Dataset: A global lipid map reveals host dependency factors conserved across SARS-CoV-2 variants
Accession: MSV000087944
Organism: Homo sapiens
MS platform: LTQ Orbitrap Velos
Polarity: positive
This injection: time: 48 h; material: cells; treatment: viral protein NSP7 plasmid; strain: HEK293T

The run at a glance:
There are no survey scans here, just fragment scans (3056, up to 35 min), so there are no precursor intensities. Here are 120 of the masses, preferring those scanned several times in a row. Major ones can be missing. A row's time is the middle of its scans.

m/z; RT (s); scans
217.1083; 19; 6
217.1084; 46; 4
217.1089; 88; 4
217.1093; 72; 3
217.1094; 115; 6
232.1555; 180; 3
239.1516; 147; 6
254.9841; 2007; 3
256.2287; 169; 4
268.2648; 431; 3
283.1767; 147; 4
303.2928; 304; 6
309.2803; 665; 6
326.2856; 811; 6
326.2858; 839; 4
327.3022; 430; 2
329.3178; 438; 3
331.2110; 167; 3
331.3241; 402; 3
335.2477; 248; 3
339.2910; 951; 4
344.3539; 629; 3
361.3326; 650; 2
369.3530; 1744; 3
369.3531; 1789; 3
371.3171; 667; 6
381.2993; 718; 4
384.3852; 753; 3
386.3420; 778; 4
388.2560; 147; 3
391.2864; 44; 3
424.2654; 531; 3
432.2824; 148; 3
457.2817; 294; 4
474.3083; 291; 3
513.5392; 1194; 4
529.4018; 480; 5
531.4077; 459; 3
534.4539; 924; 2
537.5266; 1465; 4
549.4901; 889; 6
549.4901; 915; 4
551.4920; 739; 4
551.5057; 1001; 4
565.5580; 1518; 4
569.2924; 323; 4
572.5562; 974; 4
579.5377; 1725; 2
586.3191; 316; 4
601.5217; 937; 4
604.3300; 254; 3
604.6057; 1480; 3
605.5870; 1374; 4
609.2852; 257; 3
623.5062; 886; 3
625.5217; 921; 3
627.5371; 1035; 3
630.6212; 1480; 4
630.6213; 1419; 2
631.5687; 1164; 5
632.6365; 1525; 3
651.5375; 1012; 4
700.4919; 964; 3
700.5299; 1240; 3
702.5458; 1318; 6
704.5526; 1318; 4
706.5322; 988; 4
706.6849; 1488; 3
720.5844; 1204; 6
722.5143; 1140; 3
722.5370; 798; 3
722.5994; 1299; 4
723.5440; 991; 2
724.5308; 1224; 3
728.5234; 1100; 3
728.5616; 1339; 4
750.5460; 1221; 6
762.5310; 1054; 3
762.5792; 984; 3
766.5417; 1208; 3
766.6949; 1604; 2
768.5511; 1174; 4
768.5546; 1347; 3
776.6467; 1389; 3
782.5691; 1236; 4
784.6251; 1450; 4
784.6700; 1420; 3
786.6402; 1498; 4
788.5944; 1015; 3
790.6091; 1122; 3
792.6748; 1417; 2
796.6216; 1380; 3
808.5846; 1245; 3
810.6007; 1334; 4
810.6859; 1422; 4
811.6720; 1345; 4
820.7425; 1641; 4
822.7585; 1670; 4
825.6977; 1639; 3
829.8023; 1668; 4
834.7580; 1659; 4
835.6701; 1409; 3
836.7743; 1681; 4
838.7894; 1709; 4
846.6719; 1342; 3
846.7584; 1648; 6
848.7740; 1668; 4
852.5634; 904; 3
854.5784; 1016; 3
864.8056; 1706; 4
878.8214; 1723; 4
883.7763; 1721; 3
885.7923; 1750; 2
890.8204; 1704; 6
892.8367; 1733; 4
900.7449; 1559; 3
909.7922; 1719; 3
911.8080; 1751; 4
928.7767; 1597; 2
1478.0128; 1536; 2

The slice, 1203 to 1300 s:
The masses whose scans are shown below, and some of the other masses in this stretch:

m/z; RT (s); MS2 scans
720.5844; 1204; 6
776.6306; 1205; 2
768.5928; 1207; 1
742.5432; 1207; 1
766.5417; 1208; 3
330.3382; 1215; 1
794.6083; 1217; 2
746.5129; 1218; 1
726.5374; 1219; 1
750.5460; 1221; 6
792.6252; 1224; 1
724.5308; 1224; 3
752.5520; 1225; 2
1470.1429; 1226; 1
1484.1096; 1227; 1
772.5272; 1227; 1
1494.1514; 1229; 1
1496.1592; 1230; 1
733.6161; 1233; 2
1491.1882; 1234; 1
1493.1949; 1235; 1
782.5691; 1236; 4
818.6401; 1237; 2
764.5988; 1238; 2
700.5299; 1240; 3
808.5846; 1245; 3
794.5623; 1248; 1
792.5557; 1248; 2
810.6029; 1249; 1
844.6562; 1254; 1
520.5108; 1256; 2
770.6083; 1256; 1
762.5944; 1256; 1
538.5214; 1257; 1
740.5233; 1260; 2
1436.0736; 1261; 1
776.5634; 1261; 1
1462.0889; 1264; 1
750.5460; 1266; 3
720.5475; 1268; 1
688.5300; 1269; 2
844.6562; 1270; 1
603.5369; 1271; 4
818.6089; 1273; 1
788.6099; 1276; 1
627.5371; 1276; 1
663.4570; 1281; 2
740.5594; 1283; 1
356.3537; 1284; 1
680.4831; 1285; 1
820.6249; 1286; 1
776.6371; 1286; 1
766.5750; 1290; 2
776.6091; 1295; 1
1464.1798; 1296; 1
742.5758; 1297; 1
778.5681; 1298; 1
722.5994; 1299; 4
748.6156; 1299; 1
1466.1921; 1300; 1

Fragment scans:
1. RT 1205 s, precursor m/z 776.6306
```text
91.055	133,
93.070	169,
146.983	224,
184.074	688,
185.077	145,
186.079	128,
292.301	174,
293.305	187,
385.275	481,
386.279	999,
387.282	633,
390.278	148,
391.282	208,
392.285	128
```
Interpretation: By mass alone: 93.070 C7H9+, 91.055 C7H7+.

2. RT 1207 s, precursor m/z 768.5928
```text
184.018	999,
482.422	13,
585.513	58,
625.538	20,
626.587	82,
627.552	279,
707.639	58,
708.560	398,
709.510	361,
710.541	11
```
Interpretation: Best ion formula, uncertain: C44H83NO7P+. A better scan would help confirm this. Some main peaks are unassigned, so the spectrum may be mixed.

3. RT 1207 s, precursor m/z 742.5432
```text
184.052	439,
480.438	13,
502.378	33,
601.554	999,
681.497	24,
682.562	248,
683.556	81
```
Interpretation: Best ion formula, uncertain: C41H77NO8P+. A better scan would help confirm this.

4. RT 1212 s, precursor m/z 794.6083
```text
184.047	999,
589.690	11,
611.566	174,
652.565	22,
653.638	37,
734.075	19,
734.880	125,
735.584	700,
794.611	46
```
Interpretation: Best ion formula, uncertain: C46H85NO7P+. A better scan would help confirm this.

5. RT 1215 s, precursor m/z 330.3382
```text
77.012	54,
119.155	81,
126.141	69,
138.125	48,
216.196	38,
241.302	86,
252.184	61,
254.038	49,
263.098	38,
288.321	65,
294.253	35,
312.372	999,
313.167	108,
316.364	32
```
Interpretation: Best ion formula, uncertain: C20H44NO2+. Some main peaks are unassigned, so the spectrum may be mixed.

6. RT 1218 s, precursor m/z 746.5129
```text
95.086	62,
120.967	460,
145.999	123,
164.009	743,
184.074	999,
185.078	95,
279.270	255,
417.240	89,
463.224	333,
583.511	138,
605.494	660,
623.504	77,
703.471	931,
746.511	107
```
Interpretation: Best ion formula, uncertain: C41H74NNaO7P+. Class: Glycerophospholipids. A better scan would help confirm this.
Peak formulas, by exact mass:
95.086: C7H11+
145.999: C2H6NNaO3P+
164.009: C2H8NNaO4P+
279.270: C19H35O+
417.240: C19H39NaO6P+
463.224: C23H37NaO6P+
583.511: C39H67O3+
605.494: C39H66NaO3+
703.471: C39H69NaO7P+ (loss of C2H5N)
746.511: C41H74NNaO7P+ precursor

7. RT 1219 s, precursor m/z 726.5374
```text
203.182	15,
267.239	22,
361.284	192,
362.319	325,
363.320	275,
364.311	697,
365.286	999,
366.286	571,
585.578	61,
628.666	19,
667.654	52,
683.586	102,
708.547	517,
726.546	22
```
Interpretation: Best ion formula, uncertain: C41H75NO7P+. What was isolated is the M+2 isotope of that ion.

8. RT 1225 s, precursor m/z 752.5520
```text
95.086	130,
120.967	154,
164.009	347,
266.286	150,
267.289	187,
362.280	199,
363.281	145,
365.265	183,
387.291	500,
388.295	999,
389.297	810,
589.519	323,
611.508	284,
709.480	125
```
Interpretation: Best ion formula, uncertain: C43H77NO7P+. What was isolated is the M+2 isotope of that ion.

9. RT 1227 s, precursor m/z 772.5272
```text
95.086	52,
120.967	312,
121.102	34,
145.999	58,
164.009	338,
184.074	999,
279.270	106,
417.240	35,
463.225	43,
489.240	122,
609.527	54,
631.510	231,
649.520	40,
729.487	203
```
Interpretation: Best ion formula, uncertain: C43H76NNaO7P+. Class: Glycerophospholipids.
Peak formulas, by exact mass:
95.086: C7H11+
145.999: C2H6NNaO3P+
164.009: C2H8NNaO4P+
279.270: C19H35O+
463.225: C23H37NaO6P+
489.240: C25H39NaO6P+
609.527: C41H69O3+
729.487: C41H71NaO7P+ (loss of C2H5N)

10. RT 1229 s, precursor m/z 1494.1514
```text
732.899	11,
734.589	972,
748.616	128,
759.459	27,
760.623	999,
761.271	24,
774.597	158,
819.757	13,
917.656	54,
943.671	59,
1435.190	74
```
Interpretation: Best ion formula, uncertain: C80H164N2NaO16P2+. This ion alone may not settle the call. Some main peaks are unassigned, so the spectrum may be mixed.

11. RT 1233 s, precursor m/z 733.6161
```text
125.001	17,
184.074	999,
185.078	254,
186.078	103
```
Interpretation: Best ion formula, uncertain: C41H84N2O6P+. What was isolated is the M+2 isotope of that ion.

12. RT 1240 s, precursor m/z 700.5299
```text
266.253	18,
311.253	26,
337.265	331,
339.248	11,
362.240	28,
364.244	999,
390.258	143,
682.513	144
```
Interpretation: The ion is C39H75NO7P+. A better scan would help confirm this.

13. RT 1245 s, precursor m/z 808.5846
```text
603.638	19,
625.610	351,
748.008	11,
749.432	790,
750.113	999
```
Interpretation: The ion is C44H84NNaO8P+. A better scan would help confirm this. Some main peaks are unassigned, so the spectrum may be mixed.

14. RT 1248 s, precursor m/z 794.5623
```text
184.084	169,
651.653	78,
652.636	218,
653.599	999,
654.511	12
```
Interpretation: Best ion formula, uncertain: C45H79NO8P+. What was isolated is the M+2 isotope of that ion.

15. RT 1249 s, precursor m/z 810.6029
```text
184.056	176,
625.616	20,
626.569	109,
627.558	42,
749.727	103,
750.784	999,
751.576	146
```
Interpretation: Best ion formula, uncertain: C46H85NO8P+. A better scan would help confirm this. Some main peaks are unassigned, so the spectrum may be mixed.

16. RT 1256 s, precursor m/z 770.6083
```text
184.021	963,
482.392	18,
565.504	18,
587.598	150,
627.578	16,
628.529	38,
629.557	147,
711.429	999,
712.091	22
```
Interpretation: Best ion formula, uncertain: C44H85NO7P+. Some main peaks are unassigned, so the spectrum may be mixed.

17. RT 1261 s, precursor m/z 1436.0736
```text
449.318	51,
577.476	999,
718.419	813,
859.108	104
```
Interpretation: Best ion formula, uncertain: C78H153N2O16P2+. This ion alone may not settle the call. Some main peaks are unassigned, so the spectrum may be mixed.

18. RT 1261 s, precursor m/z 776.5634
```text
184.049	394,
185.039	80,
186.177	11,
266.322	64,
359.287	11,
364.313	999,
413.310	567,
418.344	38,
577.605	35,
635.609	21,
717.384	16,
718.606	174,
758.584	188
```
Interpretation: Likely the lipid PE 40:5 (C45H80NO8P, [M+H-H2O]+). A better scan would help confirm this.
Peak formulas, by exact mass:
413.310: C30H39N+•

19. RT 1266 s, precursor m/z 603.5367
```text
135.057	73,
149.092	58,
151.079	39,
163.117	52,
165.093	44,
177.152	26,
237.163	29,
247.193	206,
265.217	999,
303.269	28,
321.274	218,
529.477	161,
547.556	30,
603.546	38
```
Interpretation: Best ion formula, uncertain: C39H71O4+.

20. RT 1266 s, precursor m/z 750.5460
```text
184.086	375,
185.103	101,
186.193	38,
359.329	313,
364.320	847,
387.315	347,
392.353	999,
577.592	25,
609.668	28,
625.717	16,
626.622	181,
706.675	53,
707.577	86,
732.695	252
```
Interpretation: The ion is C43H77NO7P+. A better scan would help confirm this.

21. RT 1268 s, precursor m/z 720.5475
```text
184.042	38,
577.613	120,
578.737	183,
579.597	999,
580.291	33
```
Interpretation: Best ion formula, uncertain: C39H77NO8P+. What was isolated is the M+2 isotope of that ion.

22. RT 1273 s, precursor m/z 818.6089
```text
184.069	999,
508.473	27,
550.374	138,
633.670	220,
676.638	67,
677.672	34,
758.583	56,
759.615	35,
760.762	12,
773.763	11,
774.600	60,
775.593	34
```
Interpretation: Best ion formula, uncertain: C48H85NO7P+.

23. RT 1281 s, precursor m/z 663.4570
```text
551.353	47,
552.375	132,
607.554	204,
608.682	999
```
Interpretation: The ion is C42H64O4P+. A better scan would help confirm this. Some main peaks are unassigned, so the spectrum may be mixed.

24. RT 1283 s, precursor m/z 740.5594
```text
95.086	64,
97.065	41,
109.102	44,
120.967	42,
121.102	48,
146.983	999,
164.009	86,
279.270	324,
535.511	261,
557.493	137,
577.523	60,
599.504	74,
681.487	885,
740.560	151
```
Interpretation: Likely formula C40H80NO7P ([M+Na]+, ion C40H80NNaO7P+). Class: Glycerophospholipids.
Peak formulas, by exact mass:
95.086: C7H11+
97.065: C6H9O+
109.102: C8H13+
121.102: C9H13+
146.983: C2H5NaO4P+
164.009: C2H8NNaO4P+
279.270: C19H35O+
535.511: C35H67O3+
557.493: C35H66NaO3+
577.523: C37H69O4+
681.487: C37H71NaO7P+ (loss of C3H9N)
740.560: C40H80NNaO7P+ precursor

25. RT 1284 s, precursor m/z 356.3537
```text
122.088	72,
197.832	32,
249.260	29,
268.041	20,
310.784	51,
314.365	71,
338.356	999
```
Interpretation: The ion is C22H46NO2+. Some main peaks are unassigned, so the spectrum may be mixed.

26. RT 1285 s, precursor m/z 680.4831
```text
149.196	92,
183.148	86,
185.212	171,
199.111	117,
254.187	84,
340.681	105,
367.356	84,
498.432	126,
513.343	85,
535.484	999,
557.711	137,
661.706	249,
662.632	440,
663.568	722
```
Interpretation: Best ion formula, uncertain: C42H67NO4P+. This ion alone may not settle the call.

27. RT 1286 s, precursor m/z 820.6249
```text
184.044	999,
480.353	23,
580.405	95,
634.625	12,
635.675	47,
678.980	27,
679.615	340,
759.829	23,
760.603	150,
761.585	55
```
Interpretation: Best ion formula, uncertain: C48H87NO7P+.
Peak formulas, by exact mass:
760.603: C46H83NO5P+ (loss of C2H4O2)

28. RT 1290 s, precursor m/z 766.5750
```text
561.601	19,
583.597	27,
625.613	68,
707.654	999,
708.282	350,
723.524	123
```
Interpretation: Best ion formula, uncertain: C44H81NO7P+. A better scan would help confirm this. Some main peaks are unassigned, so the spectrum may be mixed.

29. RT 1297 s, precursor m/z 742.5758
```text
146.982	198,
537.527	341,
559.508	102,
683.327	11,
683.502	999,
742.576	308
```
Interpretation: Likely formula C40H82NO7P ([M+Na]+, ion C40H82NNaO7P+). Class: Glycerophospholipids.
Peak formulas, by exact mass:
146.982: C2H5NaO4P+
537.527: C35H69O3+
559.508: C35H68NaO3+
683.502: C37H73NaO7P+ (loss of C3H9N)
742.576: C40H82NNaO7P+ precursor

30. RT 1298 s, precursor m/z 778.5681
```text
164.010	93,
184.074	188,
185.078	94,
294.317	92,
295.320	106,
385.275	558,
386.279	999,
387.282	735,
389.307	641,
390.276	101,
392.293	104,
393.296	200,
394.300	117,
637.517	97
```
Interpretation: Best ion formula, uncertain: C45H79NO7P+. What was isolated is the M+2 isotope of that ion.

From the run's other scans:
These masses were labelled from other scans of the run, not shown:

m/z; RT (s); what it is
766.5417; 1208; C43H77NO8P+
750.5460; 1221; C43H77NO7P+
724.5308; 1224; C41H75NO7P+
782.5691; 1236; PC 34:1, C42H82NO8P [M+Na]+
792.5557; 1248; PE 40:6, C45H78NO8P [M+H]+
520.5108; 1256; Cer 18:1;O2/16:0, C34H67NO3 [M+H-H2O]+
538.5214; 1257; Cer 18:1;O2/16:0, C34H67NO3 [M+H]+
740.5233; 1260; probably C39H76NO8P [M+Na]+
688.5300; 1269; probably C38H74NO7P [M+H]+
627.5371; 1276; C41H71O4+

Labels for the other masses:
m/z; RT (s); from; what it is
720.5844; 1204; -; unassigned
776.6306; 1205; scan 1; unassigned
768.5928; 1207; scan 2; tentatively C44H83NO7P+ (the spectrum may be mixed)
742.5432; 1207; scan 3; tentatively C41H77NO8P+
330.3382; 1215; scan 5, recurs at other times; tentatively C20H44NO2+ (the spectrum may be mixed) (perhaps background, or a peak's tail)
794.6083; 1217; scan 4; tentatively C46H85NO7P+
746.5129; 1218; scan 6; tentatively C41H74NNaO7P+
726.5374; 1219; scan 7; perhaps an isotope peak of C41H75NO7P+
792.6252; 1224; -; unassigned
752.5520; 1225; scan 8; perhaps an isotope peak of C43H77NO7P+
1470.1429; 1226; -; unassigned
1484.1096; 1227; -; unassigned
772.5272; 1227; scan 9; tentatively C43H76NNaO7P+
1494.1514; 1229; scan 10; tentatively C80H164N2NaO16P2+ (the spectrum may be mixed)
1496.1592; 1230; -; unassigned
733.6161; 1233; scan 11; perhaps an isotope peak of C41H84N2O6P+
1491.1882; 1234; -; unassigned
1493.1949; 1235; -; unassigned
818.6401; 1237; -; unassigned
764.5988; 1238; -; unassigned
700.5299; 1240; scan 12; probably C39H75NO7P+
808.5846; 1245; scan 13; probably C44H84NNaO8P+ (the spectrum may be mixed)
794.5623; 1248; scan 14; perhaps an isotope peak of C45H79NO8P+
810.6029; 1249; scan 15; tentatively C46H85NO8P+ (the spectrum may be mixed)
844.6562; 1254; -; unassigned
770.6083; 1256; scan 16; tentatively C44H85NO7P+ (the spectrum may be mixed)
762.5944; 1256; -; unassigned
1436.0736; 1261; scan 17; tentatively C78H153N2O16P2+ (the spectrum may be mixed)
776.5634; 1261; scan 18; likely PE 40:5, C45H80NO8P [M+H-H2O]+
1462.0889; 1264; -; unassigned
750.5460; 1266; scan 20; probably C43H77NO7P+
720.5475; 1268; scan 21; perhaps an isotope peak of C39H77NO8P+
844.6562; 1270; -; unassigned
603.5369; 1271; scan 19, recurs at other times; tentatively C39H71O4+ (perhaps background, or a peak's tail)
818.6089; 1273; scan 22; tentatively C48H85NO7P+
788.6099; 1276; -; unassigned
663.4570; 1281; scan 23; probably C42H64O4P+ (the spectrum may be mixed)
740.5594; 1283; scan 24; probably C40H80NO7P [M+Na]+
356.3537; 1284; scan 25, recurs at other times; probably C22H46NO2+ (the spectrum may be mixed) (perhaps background, or a peak's tail)
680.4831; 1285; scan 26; tentatively C42H67NO4P+
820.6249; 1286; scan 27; tentatively C48H87NO7P+
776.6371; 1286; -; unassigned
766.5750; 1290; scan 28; tentatively C44H81NO7P+ (the spectrum may be mixed)
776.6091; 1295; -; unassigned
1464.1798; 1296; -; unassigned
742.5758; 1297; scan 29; probably C40H82NO7P [M+Na]+
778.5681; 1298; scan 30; perhaps an isotope peak of C45H79NO7P+
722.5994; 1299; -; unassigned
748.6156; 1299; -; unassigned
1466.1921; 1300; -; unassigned